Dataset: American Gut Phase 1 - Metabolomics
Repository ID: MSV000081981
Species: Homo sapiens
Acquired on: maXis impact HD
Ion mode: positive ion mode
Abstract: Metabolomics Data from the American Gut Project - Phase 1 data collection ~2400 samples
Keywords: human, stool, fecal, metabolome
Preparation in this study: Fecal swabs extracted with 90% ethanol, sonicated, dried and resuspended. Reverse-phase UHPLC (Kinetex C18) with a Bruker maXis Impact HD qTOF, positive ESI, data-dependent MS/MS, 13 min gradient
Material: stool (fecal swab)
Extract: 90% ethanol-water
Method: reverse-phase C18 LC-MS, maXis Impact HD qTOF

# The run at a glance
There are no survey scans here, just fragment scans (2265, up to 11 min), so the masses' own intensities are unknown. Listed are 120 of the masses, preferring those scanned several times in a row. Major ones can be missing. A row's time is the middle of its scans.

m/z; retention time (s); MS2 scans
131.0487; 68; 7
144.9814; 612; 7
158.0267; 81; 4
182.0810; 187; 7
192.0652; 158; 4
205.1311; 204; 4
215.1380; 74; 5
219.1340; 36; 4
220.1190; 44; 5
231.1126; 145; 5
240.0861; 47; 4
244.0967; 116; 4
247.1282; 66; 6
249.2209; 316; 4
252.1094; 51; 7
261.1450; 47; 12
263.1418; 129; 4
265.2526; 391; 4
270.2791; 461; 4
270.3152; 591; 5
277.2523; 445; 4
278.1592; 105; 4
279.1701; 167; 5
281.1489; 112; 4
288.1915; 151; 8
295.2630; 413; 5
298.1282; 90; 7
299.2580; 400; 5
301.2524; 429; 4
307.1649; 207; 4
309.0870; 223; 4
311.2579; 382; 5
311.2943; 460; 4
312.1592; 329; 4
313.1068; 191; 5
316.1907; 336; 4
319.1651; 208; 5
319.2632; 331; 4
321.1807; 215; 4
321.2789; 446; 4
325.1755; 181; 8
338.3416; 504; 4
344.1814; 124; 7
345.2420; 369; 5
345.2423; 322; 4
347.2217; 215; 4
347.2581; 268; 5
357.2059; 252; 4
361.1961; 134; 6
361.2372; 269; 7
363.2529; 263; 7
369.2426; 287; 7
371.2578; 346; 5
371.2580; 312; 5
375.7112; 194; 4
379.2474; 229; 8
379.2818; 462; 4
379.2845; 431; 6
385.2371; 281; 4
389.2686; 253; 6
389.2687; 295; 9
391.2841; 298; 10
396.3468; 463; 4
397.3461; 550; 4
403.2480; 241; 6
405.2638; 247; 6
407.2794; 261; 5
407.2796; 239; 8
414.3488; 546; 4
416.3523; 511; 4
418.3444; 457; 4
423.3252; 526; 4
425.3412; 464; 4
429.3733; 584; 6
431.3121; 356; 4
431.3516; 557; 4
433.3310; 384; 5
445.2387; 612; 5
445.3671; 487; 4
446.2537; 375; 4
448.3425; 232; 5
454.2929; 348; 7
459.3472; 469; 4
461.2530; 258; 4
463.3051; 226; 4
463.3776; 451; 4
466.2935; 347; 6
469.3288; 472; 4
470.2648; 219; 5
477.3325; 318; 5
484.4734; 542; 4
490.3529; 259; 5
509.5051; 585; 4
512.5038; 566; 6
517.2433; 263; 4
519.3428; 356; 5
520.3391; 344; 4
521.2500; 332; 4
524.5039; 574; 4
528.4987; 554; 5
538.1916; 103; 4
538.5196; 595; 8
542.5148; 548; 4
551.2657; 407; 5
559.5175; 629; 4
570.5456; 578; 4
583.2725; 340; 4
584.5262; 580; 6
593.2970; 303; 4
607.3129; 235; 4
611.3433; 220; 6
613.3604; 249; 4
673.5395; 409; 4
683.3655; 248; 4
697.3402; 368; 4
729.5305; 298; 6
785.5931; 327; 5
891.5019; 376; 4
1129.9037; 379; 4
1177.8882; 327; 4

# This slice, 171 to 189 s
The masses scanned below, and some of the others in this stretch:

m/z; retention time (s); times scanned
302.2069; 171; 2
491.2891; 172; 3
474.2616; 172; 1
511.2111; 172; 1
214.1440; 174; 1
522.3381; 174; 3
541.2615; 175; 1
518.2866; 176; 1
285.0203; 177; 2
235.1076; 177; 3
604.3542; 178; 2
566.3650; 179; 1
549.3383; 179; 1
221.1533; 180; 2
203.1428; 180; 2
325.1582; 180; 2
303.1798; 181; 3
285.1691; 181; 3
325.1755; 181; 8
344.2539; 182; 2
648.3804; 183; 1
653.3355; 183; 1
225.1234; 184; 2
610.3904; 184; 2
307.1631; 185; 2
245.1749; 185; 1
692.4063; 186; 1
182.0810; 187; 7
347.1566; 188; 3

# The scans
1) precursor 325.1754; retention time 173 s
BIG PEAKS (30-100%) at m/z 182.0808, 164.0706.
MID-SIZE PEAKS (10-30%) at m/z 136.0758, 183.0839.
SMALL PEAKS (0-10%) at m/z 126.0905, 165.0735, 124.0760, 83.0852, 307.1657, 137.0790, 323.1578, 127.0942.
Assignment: Tentative composition C16H25N2O5+. Another ion of the same compound would help confirm this. (p = 0.81).
Fragment ions:
  126.0905 = C7H12NO+
  136.0758 = C8H10NO+
  164.0706 = C9H10NO2+
  182.0808 = C9H12NO3+

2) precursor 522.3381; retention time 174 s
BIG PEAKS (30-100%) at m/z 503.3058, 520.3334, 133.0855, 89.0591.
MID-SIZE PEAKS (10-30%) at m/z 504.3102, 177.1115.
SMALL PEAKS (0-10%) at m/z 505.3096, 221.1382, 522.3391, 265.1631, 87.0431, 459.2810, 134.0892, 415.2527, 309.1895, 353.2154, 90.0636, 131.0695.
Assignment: Low-mass fragments fit 133.0855 C6H13O3+, 89.0591 C4H9O2+. Often a marker: 133.0855 (polyethylene glycol unit), 89.0591 (polyethylene glycol unit); isomers are possible.

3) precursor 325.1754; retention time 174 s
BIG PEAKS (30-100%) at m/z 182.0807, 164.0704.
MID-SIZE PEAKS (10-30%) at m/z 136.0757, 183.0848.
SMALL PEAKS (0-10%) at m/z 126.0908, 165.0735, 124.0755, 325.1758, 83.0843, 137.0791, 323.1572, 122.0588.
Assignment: Tentative composition C16H25N2O5+. Another ion of the same compound would help confirm this. (p = 0.81).
Fragment ions:
  124.0755 = C7H10NO+
  126.0908 = C7H12NO+
  136.0757 = C8H10NO+
  164.0704 = C9H10NO2+
  182.0807 = C9H12NO3+
  325.1758 = C16H25N2O5+ (precursor)

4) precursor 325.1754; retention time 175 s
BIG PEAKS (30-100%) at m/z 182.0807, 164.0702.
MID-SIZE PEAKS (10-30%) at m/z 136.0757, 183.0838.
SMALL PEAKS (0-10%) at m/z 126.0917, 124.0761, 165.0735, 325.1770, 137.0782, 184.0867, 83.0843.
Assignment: Tentative composition C16H25N2O5+. Another ion of the same compound would help confirm this. (p = 0.81).
Fragment ions:
  124.0761 = C7H10NO+
  126.0917 = C7H12NO+
  136.0757 = C8H10NO+
  164.0702 = C9H10NO2+
  182.0807 = C9H12NO3+
  325.1770 = C16H25N2O5+ (precursor)

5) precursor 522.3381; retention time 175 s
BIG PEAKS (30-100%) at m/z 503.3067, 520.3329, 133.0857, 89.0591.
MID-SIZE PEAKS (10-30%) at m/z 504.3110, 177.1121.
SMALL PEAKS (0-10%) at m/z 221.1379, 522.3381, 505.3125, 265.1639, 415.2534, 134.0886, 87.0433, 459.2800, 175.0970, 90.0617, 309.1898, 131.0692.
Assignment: Low-mass fragments fit 133.0857 C6H13O3+, 89.0591 C4H9O2+. Often a marker: 133.0857 (polyethylene glycol unit), 89.0591 (polyethylene glycol unit); isomers are possible.

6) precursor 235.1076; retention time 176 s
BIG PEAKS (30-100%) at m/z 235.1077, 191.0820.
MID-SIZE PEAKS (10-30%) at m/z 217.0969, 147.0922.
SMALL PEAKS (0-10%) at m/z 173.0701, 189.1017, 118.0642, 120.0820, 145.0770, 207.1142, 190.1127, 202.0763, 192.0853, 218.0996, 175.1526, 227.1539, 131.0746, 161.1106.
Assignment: Tentatively 4-(2-hydroxyethyl)-6,7-dimethyl-1H-quinoxaline-2,3-dione, Cc1cc2[nH]c(=O)c(=O)n(CCO)c2cc1C (C12H14N2O3, [M+H]+). This scan alone may not settle the call. (p = 0.51).
Ranked candidates for C12H14N2O3 [M+H]+:
  4-(2-hydroxyethyl)-6,7-dimethyl-1H-quinoxaline-2,3-dione, Cc1cc2[nH]c(=O)c(=O)n(CCO)c2cc1C: 0.51
  not listed: 0.49
Fragment ions:
  118.0642 = C8H8N+
  147.0922 = C9H11N2+ (C3H4O3 lost)
  173.0701 = C10H9N2O+ (C2H6O2 lost)
  189.1017 = C11H13N2O+ (CH2O2 lost)
  191.0820 = C10H11N2O2+ (C2H4O lost)
  217.0969 = C12H13N2O2+ (H2O lost)
  235.1077 = C12H15N2O3+ (precursor)

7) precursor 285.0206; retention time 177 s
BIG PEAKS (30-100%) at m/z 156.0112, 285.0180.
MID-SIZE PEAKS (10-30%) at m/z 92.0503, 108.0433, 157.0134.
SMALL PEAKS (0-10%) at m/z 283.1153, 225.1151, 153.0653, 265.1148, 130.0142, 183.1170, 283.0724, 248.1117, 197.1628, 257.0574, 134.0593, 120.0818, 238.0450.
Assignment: Tentatively Sulfachloropyridazine, Nc1ccc(S(=O)(=O)Nc2ccc(Cl)nn2)cc1 (C10H9ClN4O2S, [M+H]+). (p = 0.53). Class: Benzene and substituted derivatives. This scan alone may not settle the call.
Ranked candidates for C10H9ClN4O2S [M+H]+:
  Sulfachloropyridazine, Nc1ccc(S(=O)(=O)Nc2ccc(Cl)nn2)cc1: 0.53
  Sulfaclozine, Nc1ccc(S(=O)(=O)Nc2cncc(Cl)n2)cc1: 0.27
  sulfachlorpyrazine, Nc1ccc(S(=O)(=O)Nc2cnc(Cl)cn2)cc1: 0.05
  not listed: 0.15
Fragment ions:
  108.0433 = C6H6NO+
  153.0653 = C7H9N2O2+
  156.0112 = C6H6NO2S+
  285.0180 = C10H10ClN4O2S+ (precursor)

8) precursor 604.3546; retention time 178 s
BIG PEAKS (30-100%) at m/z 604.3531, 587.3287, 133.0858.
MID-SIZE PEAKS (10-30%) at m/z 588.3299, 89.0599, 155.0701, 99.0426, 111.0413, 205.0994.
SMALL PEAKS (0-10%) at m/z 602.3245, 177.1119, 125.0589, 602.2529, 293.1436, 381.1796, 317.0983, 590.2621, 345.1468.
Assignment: C26H54NO14+; most likely C26H50O14 as [M+NH4]+. No structure assigned. This scan alone may not settle the call. (p = 0.87).
Fragment ions:
  89.0599 = C4H9O2+
  125.0589 = C7H9O2+
  133.0858 = C6H13O3+
  155.0701 = C8H11O3+
  177.1119 = C8H17O4+
  587.3287 = C26H51O14+ (NH3 lost)
  604.3531 = C26H54NO14+ (precursor)

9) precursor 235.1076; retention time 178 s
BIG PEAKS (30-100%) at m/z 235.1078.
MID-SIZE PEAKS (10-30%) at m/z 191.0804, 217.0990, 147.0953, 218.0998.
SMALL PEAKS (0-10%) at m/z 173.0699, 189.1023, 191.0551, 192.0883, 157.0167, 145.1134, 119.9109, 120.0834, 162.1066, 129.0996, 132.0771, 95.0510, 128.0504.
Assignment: C12H15N2O3+; most likely C12H14N2O3 as [M+H]+. No structure assigned.

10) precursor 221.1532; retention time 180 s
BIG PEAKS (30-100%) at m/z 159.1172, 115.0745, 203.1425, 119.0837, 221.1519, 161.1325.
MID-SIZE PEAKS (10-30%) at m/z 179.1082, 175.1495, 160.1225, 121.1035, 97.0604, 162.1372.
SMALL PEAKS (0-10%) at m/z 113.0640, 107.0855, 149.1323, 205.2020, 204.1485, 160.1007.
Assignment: Tentative composition C14H21O2+. The call may need more than this one scan. (p = 0.84).
Fragment ions:
  107.0855 = C8H11+
  115.0745 = C6H11O2+
  149.1323 = C11H17+ (C3H4O2 lost)
  159.1172 = C12H15+ (C2H6O2 lost)
  161.1325 = C12H17+ (C2H4O2 lost)
  203.1425 = C14H19O+ (H2O lost)
  221.1519 = C14H21O2+ (precursor)

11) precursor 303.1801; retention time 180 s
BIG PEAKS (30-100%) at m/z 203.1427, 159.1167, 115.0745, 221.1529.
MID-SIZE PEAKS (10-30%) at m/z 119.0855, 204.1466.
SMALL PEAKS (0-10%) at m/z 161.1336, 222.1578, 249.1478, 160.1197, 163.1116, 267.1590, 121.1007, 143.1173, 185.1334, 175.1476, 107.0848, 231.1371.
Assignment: C15H27O6+; most likely C15H26O6 as [M+H]+. No structure assigned. (p = 0.73).
Fragment ions:
  107.0848 = C8H11+
  115.0745 = C6H11O2+
  119.0855 = C9H11+
  121.1007 = C9H13+
  159.1167 = C12H15+
  163.1116 = C11H15O+
  175.1476 = C13H19+
  203.1427 = C14H19O+
  221.1529 = C14H21O2+
  231.1371 = C15H19O2+
  249.1478 = C15H21O3+ (3 H2O lost)
  267.1590 = C15H23O4+ (2 H2O lost)

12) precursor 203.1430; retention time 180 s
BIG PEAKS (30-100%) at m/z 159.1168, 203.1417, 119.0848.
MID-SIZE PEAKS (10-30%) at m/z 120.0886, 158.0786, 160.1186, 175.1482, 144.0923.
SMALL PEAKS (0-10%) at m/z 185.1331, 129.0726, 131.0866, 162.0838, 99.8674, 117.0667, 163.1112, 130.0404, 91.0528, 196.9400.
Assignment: Tentative composition C14H19O+. The call may need more than this one scan. (p = 0.83).
Fragment ions:
  119.0848 = C9H11+ (C5H8O lost)
  144.0923 = C11H12+•
  159.1168 = C12H15+ (C2H4O lost)
  163.1112 = C11H15O+ (C3H4 lost)
  175.1482 = C13H19+ (CO lost)
  203.1417 = C14H19O+ (precursor)

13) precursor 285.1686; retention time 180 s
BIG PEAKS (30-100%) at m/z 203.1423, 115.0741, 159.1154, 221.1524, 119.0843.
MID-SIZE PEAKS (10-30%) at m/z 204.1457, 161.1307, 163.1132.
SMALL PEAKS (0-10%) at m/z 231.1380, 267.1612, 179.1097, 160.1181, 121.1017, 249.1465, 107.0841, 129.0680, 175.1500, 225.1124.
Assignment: Comes out with scan 11, and together they fit one molecule, C15H26O6, as [M+H]+ there and [M+H-H2O]+ here. That would make the ion C15H25O5+.
Fragment ions:
  115.0741 = C6H11O2+
  121.1017 = C9H13+
  203.1423 = C14H19O+
  221.1524 = C14H21O2+ (CH2O2 + H2O lost)
  225.1124 = C12H17O4+ (C3H8O lost)
  231.1380 = C15H19O2+ (3 H2O lost)

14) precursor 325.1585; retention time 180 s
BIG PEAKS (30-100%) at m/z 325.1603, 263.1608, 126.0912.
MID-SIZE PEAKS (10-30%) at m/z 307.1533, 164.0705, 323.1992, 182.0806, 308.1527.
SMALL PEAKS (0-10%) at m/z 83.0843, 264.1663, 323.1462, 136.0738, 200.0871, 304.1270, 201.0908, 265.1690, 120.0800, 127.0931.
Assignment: Low-mass fragments fit 126.0912 C7H12NO+, 120.0800 C8H10N+.

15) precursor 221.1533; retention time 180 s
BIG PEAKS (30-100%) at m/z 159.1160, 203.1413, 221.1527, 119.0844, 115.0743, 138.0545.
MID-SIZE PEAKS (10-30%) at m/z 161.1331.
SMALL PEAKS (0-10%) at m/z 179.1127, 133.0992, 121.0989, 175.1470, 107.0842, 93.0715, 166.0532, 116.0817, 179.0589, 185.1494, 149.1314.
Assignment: Tentative composition C14H21O2+. The call may need more than this one scan. (p = 0.84).
Fragment ions:
  115.0743 = C6H11O2+
  119.0844 = C9H11+
  149.1314 = C11H17+ (C3H4O2 lost)
  159.1160 = C12H15+ (C2H6O2 lost)
  161.1331 = C12H17+ (C2H4O2 lost)
  175.1470 = C13H19+ (CH2O2 lost)
  221.1527 = C14H21O2+ (precursor)

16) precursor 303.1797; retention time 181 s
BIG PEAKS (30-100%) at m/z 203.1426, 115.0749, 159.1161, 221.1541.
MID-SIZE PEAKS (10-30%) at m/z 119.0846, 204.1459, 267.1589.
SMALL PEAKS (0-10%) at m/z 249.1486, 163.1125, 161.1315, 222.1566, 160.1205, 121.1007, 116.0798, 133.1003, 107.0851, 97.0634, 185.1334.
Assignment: C15H27O6+; most likely C15H26O6 as [M+H]+. No structure assigned. (p = 0.74).
Fragment ions:
  115.0749 = C6H11O2+
  119.0846 = C9H11+
  121.1007 = C9H13+
  159.1161 = C12H15+
  161.1315 = C12H17+
  203.1426 = C14H19O+
  221.1541 = C14H21O2+
  249.1486 = C15H21O3+ (3 H2O lost)
  267.1589 = C15H23O4+ (2 H2O lost)

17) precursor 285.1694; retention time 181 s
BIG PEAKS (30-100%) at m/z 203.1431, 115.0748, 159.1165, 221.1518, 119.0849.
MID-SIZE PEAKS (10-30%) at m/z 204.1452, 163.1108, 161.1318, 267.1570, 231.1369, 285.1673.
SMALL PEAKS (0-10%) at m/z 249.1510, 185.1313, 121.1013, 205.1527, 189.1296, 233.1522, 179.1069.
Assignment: Comes out with scan 11, and the two masses fit one molecule, C15H26O6, as [M+H]+ there and [M+H-H2O]+ here. That would make the ion C15H25O5+.
Fragment ions:
  115.0748 = C6H11O2+
  119.0849 = C9H11+
  121.1013 = C9H13+
  159.1165 = C12H15+
  161.1318 = C12H17+
  163.1108 = C11H15O+
  179.1069 = C11H15O2+
  185.1313 = C14H17+
  203.1431 = C14H19O+
  231.1369 = C15H19O2+ (3 H2O lost)
  285.1673 = C15H25O5+ (precursor)

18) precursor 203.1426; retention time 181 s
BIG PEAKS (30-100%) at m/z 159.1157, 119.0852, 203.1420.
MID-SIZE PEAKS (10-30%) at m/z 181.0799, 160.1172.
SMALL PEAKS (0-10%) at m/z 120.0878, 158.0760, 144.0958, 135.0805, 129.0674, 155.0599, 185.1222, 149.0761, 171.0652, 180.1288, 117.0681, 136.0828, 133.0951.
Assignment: Tentative composition C14H19O+. The call may need more than this one scan. (p = 0.83).
Fragment ions:
  119.0852 = C9H11+ (C5H8O lost)
  135.0805 = C9H11O+ (C5H8 lost)
  159.1157 = C12H15+ (C2H4O lost)
  203.1420 = C14H19O+ (precursor)

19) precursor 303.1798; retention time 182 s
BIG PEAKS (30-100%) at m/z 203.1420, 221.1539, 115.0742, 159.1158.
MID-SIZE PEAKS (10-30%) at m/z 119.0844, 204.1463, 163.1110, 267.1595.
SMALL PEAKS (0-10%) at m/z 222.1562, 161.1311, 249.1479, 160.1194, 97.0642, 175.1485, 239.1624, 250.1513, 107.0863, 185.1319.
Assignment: C15H27O6+; most likely C15H26O6 as [M+H]+. No structure assigned. (p = 0.73).
Fragment ions:
  97.0642 = C6H9O+
  115.0742 = C6H11O2+
  119.0844 = C9H11+
  159.1158 = C12H15+
  163.1110 = C11H15O+
  175.1485 = C13H19+
  203.1420 = C14H19O+
  221.1539 = C14H21O2+
  249.1479 = C15H21O3+ (3 H2O lost)
  267.1595 = C15H23O4+ (2 H2O lost)

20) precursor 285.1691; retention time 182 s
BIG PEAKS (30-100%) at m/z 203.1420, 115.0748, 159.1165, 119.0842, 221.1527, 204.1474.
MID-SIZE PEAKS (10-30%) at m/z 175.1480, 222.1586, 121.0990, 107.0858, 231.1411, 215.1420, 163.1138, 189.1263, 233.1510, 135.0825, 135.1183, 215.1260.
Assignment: Comes out with scan 11, and the two masses fit one molecule, C15H26O6, as [M+H]+ there and [M+H-H2O]+ here. That would make the ion C15H25O5+.
Fragment ions:
  107.0858 = C8H11+
  115.0748 = C6H11O2+
  159.1165 = C12H15+
  175.1480 = C13H19+
  189.1263 = C13H17O+
  203.1420 = C14H19O+
  221.1527 = C14H21O2+ (CH2O2 + H2O lost)

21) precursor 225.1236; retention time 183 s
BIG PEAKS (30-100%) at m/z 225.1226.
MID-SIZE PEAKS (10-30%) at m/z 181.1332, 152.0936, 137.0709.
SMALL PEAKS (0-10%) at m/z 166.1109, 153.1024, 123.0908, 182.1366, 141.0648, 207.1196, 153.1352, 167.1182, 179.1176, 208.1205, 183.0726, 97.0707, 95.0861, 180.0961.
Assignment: Tentative composition C11H17N2O3+. (p = 0.77).
Fragment ions:
  95.0861 = C7H11+
  123.0908 = C7H11N2+
  137.0709 = C7H9N2O+ (C4H8O2 lost)
  141.0648 = C6H9N2O2+ (C5H8O lost)
  152.0936 = C8H12N2O+•
  153.1024 = C8H13N2O+ (C3H4O2 lost)
  167.1182 = C9H15N2O+ (C2H2O2 lost)
  179.1176 = C10H15N2O+ (CH2O2 lost)
  181.1332 = C10H17N2O+ (CO2 lost)
  208.1205 = C11H16N2O2+•
  225.1226 = C11H17N2O3+ (precursor)

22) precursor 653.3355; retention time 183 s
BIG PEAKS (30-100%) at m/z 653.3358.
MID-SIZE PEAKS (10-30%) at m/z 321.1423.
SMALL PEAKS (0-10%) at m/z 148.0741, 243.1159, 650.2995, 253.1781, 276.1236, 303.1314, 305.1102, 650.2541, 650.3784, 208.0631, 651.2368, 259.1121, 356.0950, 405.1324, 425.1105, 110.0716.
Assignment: Tentative composition C28H54NaO15+. Another ion of the same compound would help confirm this.

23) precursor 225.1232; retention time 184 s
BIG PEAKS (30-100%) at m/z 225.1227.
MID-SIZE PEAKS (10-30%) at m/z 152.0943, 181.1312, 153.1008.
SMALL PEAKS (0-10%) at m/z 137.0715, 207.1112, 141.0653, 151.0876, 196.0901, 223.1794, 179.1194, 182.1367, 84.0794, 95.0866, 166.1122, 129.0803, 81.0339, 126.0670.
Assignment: C11H17N2O3+; most likely C11H16N2O3 as [M+H]+. No structure assigned.

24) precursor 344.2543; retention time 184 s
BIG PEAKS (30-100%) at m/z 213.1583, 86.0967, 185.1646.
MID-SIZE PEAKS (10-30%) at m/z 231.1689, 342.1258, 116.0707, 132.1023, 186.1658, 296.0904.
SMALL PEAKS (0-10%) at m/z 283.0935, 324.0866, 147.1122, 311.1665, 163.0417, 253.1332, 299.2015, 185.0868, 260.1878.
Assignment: Tentative composition C17H34N3O4+. This scan alone may not settle the call. (p = 0.89).
Fragment ions:
  86.0967 = C5H12N+
  116.0707 = C5H10NO2+
  132.1023 = C6H14NO2+
  147.1122 = C6H15N2O2+
  185.1646 = C10H21N2O+
  231.1689 = C11H23N2O3+

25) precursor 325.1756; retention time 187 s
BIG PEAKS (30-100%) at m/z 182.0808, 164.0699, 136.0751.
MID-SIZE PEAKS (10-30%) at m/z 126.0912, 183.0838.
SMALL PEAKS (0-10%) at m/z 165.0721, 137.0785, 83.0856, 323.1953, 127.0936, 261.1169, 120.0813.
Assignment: Tentative composition C16H25N2O5+. Another ion of the same compound would help confirm this. (p = 0.81).
Fragment ions:
  126.0912 = C7H12NO+
  136.0751 = C8H10NO+
  164.0699 = C9H10NO2+
  182.0808 = C9H12NO3+

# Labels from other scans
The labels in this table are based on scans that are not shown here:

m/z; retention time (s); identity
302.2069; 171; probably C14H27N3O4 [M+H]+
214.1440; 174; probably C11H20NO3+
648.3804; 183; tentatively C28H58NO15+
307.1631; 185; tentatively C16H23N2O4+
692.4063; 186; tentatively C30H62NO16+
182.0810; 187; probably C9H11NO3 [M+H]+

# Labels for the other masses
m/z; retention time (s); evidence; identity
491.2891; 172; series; likely a PEG-type polymer or detergent, in a series 44.026 Da apart in neutral mass
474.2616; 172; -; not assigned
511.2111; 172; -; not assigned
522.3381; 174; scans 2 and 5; not assigned
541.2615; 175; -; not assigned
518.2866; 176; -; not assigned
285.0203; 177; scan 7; tentatively Sulfachloropyridazine, C10H9ClN4O2S [M+H]+, often an added standard
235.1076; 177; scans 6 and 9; tentatively 4-(2-hydroxyethyl)-6,7-dimethyl-1H-quinoxaline-2,3-dione, C12H14N2O3 [M+H]+
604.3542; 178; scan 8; probably C26H50O14 [M+NH4]+
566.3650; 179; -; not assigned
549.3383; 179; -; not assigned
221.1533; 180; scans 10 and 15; tentatively C14H21O2+
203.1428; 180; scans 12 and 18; tentatively C14H19O+
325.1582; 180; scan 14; not assigned
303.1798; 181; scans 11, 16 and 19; probably C15H26O6 [M+H]+
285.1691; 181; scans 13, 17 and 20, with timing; probably [M+H-H2O]+ of the molecule that gives 303.1798 (C15H26O6)
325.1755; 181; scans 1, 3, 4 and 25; tentatively C16H25N2O5+
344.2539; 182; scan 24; tentatively C17H34N3O4+
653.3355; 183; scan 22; tentatively C28H54NaO15+
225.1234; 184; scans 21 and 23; probably C11H16N2O3 [M+H]+
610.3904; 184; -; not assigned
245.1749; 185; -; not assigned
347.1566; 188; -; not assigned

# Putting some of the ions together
- At 181 s, 2 masses probably come from one molecule, C15H26O6: 303.1798 [M+H]+ and 285.1691 [M+H-H2O]+.